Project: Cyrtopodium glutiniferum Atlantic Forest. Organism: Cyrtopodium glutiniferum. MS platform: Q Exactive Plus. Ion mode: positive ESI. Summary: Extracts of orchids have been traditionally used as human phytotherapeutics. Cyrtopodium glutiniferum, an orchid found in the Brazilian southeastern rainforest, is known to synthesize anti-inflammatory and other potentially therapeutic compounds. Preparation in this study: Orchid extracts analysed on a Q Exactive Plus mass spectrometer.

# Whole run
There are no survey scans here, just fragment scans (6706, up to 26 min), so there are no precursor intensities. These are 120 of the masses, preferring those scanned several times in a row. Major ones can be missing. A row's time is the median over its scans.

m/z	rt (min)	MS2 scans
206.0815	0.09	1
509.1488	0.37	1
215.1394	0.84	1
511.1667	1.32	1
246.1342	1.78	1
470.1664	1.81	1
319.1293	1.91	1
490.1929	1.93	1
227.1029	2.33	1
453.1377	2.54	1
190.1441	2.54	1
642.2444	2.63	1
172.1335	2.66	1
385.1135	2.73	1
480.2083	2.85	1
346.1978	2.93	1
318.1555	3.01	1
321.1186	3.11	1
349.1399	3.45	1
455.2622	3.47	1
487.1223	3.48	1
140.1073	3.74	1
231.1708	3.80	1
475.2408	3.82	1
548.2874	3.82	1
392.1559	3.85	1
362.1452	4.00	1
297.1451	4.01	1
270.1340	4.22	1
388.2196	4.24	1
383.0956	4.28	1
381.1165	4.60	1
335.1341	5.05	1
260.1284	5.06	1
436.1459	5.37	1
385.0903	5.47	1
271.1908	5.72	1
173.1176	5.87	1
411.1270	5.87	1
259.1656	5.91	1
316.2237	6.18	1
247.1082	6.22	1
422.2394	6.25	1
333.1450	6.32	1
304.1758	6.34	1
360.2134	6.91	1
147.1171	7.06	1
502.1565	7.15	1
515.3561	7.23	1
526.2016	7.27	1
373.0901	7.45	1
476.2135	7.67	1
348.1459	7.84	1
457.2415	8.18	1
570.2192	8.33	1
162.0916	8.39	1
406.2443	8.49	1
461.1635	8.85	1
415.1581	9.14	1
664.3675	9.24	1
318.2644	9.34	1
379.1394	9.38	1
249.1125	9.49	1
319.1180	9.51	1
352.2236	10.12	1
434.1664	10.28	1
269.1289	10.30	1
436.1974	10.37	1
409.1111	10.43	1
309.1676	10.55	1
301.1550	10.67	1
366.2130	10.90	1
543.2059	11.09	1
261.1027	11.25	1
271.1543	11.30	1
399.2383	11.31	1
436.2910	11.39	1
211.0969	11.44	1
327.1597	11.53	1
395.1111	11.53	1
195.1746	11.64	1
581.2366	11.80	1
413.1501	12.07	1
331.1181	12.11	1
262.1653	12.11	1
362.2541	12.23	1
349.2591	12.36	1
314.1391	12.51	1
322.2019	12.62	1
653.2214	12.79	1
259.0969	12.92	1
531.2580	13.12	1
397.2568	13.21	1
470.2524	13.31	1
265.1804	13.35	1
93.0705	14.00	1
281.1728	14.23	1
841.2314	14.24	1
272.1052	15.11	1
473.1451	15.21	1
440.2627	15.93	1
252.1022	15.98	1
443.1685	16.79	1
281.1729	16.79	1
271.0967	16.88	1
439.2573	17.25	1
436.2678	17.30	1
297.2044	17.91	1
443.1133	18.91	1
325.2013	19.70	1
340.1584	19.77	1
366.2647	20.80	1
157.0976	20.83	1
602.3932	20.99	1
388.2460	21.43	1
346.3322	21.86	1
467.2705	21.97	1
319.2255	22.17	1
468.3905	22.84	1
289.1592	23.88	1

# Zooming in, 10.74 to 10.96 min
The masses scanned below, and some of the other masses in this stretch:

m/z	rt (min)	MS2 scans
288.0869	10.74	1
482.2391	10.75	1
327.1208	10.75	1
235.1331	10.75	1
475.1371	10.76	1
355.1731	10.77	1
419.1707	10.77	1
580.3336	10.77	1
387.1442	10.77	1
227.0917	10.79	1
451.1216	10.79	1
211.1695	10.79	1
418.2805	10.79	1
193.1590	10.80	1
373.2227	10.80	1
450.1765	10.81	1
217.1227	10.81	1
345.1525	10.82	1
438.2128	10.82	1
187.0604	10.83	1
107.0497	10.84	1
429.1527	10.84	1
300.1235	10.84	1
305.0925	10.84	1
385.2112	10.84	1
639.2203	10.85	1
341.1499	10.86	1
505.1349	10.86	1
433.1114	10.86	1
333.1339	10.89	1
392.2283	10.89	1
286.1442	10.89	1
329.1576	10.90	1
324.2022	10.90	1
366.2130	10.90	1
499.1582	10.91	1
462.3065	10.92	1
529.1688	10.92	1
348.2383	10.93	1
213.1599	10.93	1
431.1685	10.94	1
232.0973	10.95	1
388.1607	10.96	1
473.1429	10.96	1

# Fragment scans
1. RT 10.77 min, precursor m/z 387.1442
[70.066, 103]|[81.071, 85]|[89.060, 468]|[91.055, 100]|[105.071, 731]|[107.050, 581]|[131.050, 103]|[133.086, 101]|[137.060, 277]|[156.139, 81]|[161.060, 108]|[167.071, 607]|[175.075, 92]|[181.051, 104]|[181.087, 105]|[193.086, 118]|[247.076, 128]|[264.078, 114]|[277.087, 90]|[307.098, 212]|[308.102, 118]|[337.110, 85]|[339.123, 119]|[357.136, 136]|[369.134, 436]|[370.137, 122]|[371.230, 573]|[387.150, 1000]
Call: Precursor loses H2O to 369.134, CH2O to 357.136. Low-mass fragments fit 137.060 C8H9O2+, 107.050 C7H7O+, 105.071 C8H9+, 89.060 C4H9O2+, 70.066 C4H8N+. Possible markers: 89.060 (polyethylene glycol unit).

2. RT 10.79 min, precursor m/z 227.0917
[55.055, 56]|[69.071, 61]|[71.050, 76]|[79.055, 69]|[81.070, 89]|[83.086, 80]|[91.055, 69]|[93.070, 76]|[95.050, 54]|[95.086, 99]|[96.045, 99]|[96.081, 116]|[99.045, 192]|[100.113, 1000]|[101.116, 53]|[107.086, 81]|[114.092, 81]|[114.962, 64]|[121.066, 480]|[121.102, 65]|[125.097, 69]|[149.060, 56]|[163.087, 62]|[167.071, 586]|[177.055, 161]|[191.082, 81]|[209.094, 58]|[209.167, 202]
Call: Precursor loses C2H4O2 to 167.071. Ion C11H15O5+, likely [M+H]+ of C11H14O5; structure open.

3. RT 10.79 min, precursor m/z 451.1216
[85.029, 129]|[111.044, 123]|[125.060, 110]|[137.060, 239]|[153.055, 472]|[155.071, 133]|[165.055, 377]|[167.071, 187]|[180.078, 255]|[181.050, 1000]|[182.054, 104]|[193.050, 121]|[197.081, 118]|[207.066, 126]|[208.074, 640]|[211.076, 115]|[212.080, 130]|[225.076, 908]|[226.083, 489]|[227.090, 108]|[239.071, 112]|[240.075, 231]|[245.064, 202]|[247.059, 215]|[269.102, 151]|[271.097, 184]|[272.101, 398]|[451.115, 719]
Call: Low-mass fragments fit 153.055 C8H9O3+, 125.060 C7H9O2+, 111.044 C6H7O2+, 85.029 C4H5O2+.

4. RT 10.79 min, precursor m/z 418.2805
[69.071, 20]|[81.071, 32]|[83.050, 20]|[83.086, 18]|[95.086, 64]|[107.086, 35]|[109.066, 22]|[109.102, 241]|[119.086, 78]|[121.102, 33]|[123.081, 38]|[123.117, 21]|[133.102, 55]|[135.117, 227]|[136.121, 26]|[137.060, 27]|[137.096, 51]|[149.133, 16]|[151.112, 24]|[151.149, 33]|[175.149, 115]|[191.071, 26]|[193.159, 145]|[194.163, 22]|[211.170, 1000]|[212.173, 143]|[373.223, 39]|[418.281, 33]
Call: Ion C21H40NO7+, likely [M+NH4]+ of C21H36O7; structure open.

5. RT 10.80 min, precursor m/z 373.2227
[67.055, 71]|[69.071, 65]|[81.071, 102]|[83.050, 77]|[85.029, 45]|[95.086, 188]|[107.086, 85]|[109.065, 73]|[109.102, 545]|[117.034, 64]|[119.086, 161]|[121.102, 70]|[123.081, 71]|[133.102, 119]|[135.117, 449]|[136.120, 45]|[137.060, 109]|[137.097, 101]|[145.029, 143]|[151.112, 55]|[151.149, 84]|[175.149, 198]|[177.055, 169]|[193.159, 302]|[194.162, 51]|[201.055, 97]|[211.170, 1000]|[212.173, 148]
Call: Precursor loses C6H10O5 to 211.170, C6H12O6 to 193.159. Peaks explained: 211.170 C13H23O2+, 109.102 C8H13+. Ion C19H33O7+, likely [M+H]+ of C19H32O7; structure open.
Ranked candidates for C19H32O7 [M+H]+: 0.12 CC1=CC(=O)CC(C)(C)C1CCC(C)OC1OC(CO)C(O)C(O)C1O | 0.88 none of these

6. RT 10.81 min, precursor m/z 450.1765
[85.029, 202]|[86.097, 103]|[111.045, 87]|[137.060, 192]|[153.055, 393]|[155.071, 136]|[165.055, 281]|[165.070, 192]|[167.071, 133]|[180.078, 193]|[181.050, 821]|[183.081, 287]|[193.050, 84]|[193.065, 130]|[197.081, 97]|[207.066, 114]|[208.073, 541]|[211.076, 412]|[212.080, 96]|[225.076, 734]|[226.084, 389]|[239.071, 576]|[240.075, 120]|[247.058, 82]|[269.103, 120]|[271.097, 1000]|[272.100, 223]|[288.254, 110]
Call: Assigned ions: 271.097 C16H15O4+, 225.076 C11H13O5+, 181.050 C9H9O4+. Ion C22H28NO9+, likely [M+NH4]+ of C22H24O9; structure open.

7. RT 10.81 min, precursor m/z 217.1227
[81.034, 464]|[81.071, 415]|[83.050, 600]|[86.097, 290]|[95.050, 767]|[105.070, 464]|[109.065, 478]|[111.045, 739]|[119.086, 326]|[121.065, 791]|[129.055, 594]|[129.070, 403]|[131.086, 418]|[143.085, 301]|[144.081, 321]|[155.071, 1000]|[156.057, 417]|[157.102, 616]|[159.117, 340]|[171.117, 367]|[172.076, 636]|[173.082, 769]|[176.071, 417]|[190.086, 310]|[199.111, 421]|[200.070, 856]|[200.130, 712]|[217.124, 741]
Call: Precursor loses CH2O2 to 171.117, C2H4O2 to 157.102. Low-mass fragments fit 157.102 C12H13+, 121.065 C8H9O+, 111.045 C6H7O2+, 95.050 C6H7O+, 83.050 C5H7O+.

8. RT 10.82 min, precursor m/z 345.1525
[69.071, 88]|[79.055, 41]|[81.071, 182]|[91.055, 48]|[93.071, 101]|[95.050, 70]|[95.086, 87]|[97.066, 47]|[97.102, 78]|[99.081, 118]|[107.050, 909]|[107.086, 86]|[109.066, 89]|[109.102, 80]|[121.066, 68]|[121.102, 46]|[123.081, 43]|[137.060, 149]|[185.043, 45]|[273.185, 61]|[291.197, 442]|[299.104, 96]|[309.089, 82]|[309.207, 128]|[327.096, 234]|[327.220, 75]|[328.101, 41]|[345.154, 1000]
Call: Assigned ions: 137.060 C8H9O2+, 107.050 C7H7O+, 99.081 C6H11O+, 81.071 C6H9+. Ion C14H26NaO8+, likely [M+Na]+ of C14H26O8; structure open.

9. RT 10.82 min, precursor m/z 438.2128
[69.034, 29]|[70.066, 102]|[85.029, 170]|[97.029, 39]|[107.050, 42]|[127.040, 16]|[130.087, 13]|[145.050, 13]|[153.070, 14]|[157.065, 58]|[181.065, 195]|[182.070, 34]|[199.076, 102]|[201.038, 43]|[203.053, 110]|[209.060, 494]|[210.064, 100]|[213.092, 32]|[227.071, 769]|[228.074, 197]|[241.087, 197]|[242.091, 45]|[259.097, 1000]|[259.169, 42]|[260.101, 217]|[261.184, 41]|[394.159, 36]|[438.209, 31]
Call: Low-mass fragments fit 85.029 C4H5O2+, 70.066 C4H8N+.

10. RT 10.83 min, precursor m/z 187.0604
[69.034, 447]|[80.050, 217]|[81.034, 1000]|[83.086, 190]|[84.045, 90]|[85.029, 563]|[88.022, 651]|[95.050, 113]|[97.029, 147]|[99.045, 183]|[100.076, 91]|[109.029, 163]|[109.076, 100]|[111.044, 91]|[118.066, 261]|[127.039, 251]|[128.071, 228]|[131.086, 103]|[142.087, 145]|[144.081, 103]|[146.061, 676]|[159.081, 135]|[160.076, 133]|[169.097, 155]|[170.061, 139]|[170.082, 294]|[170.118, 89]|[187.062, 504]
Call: Precursor loses C2H4O2 to 127.039. Fragment formulas: 127.039 C6H7O3+, 85.029 C4H5O2+, 81.034 C5H5O+, 69.034 C4H5O+. Composition C8H11O5+; not identified further.

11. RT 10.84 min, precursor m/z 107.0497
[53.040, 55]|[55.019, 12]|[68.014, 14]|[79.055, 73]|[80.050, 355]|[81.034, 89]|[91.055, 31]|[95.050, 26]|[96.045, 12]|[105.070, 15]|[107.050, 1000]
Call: Precursor loses CO to 79.055. Composition C7H7O+; not identified further.

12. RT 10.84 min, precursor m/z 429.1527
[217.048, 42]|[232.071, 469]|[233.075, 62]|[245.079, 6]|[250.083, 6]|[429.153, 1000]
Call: [M+Na]+ of C21H26O8; best candidate, uncertain: COc1cc(C(O)C(CO)Oc2c(OC)cc(C=CCO)cc2OC)ccc1O.
Ranked candidates for C21H26O8 [M+Na]+: 0.60 COc1cc(C(O)C(CO)Oc2c(OC)cc(C=CCO)cc2OC)ccc1O | 0.04 COc1ccc(C(O)C(CO)Oc2c(OC)cc(C=CCO)cc2OC)cc1O | 0.36 none of these

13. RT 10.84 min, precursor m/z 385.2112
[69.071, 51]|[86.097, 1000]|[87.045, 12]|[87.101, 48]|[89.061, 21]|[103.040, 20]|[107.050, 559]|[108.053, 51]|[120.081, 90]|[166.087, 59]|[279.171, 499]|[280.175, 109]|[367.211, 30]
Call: Low-mass fragments fit 120.081 C8H10N+, 107.050 C7H7O+, 86.097 C5H12N+, 69.071 C5H9+. Possible markers: 86.097 (leucine or isoleucine immonium).

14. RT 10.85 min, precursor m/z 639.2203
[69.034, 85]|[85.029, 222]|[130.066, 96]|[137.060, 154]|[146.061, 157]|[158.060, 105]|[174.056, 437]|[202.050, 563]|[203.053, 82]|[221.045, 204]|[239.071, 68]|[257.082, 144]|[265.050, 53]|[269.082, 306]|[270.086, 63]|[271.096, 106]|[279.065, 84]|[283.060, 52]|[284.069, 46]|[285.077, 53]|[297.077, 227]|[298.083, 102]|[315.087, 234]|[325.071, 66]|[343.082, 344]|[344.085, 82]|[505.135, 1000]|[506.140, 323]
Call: Low-mass fragments fit 130.066 C9H8N+, 85.029 C4H5O2+, 69.034 C4H5O+.

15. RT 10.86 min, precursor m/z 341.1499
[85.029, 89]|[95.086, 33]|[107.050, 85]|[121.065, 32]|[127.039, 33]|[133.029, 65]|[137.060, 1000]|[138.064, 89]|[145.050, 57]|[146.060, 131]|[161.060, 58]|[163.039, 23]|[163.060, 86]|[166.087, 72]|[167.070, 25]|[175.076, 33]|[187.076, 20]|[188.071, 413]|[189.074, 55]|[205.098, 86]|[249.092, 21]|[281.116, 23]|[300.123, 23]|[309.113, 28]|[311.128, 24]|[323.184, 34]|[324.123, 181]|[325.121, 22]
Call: [M+H]+ of C19H20N2O4; probably COc1cc(CNC(Cc2c[nH]c3ccccc23)C(=O)O)ccc1O or a near isomer.
Ranked candidates for C19H20N2O4 [M+H]+: 0.23 COc1cc(CNC(Cc2c[nH]c3ccccc23)C(=O)O)ccc1O | 0.77 none of these

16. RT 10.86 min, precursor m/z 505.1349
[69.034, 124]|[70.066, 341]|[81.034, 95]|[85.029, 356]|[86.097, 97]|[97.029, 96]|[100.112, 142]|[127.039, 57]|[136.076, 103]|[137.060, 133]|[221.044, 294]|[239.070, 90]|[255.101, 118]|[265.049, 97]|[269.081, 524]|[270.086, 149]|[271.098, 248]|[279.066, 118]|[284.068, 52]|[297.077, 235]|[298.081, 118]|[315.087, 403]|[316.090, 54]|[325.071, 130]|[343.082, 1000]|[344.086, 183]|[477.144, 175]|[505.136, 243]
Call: Precursor loses C6H10O5 to 343.082, C6H12O6 to 325.071. Low-mass fragments fit 100.112 C6H14N+, 97.029 C5H5O2+, 86.097 C5H12N+, 85.029 C4H5O2+, 69.034 C4H5O+.

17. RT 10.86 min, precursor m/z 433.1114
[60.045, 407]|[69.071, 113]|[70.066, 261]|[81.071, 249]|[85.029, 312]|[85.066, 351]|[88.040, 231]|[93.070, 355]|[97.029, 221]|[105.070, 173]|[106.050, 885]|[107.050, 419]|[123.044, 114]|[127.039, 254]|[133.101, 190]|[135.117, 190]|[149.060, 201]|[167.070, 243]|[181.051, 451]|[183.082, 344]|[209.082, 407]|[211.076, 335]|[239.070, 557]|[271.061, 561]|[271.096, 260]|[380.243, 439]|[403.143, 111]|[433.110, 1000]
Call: Low-mass fragments fit 107.050 C7H7O+, 106.050 C3H8NO3+, 93.070 C7H9+, 85.066 C5H9O+, 85.029 C4H5O2+.

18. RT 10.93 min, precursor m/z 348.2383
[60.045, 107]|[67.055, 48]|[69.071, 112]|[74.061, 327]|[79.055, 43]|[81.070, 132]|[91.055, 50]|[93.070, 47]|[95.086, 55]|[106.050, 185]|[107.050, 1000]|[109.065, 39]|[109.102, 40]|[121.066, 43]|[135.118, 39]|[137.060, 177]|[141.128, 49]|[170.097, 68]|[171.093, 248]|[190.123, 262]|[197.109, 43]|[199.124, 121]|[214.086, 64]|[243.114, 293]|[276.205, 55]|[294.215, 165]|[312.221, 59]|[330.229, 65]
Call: Formula candidates: C17H34NO6+, score 0.80. Top candidate: [M+H]+ of C17H33NO6. If C17H34NO6+: assigned ions: 190.123 C12H16NO+, 137.060 C8H9O2+, 107.050 C7H7O+, 106.050 C3H8NO3+, 81.070 C6H9+, 74.061 C3H8NO+.

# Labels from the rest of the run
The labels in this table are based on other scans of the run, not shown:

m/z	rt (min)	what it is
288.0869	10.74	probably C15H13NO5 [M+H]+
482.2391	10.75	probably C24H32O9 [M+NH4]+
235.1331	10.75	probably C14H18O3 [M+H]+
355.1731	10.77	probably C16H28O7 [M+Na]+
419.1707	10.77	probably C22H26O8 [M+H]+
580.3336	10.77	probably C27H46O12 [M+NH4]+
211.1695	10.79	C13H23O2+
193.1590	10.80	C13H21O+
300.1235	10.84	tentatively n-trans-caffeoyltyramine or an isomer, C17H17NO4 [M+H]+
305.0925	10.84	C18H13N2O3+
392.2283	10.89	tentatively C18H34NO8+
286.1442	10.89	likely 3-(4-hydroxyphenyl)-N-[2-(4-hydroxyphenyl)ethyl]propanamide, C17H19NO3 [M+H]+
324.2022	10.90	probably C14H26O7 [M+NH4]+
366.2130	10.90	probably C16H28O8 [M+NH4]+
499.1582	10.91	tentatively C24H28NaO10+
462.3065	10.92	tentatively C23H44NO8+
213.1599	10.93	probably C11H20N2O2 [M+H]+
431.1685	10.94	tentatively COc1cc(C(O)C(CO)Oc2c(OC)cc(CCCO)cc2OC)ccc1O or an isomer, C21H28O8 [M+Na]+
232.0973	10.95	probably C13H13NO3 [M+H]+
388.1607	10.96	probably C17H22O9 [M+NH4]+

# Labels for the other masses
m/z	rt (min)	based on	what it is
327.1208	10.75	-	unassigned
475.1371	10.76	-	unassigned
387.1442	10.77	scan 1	unassigned
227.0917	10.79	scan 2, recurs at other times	probably C11H14O5 [M+H]+ (perhaps background, or a peak's tail)
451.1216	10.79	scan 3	unassigned
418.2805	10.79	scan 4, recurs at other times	probably C21H36O7 [M+NH4]+ (perhaps background, or a peak's tail)
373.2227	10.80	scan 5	probably C19H32O7 [M+H]+
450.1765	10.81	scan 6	probably C22H24O9 [M+NH4]+
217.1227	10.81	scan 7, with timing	probably [M+H-H2O]+ of the molecule that gives 235.1331 (C14H18O3)
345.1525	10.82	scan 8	probably C14H26O8 [M+Na]+
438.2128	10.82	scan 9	unassigned
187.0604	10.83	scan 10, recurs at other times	probably C8H11O5+ (perhaps background, or a peak's tail)
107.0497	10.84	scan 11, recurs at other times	probably C7H7O+ (perhaps background, or a peak's tail)
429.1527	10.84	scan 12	tentatively COc1cc(C(O)C(CO)Oc2c(OC)cc(C=CCO)cc2OC)ccc1O, C21H26O8 [M+Na]+
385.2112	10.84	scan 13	unassigned
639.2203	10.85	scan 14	unassigned
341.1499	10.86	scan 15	likely COc1cc(CNC(Cc2c[nH]c3ccccc23)C(=O)O)ccc1O or an isomer, C19H20N2O4 [M+H]+
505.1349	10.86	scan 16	unassigned
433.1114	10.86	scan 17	unassigned
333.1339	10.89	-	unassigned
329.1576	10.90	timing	probably [M+Na]+ of the molecule that gives 324.2022 (C14H26O7)
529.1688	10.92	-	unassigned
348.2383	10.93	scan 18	unassigned
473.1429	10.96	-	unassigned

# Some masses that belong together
- At 10.75 min, 2 masses probably come from one molecule, C14H18O3: 235.1331 [M+H]+ and 217.1227 [M+H-H2O]+.
- At 10.90 min, 2 masses probably come from one molecule, C14H26O7: 324.2022 [M+NH4]+ and 329.1576 [M+Na]+.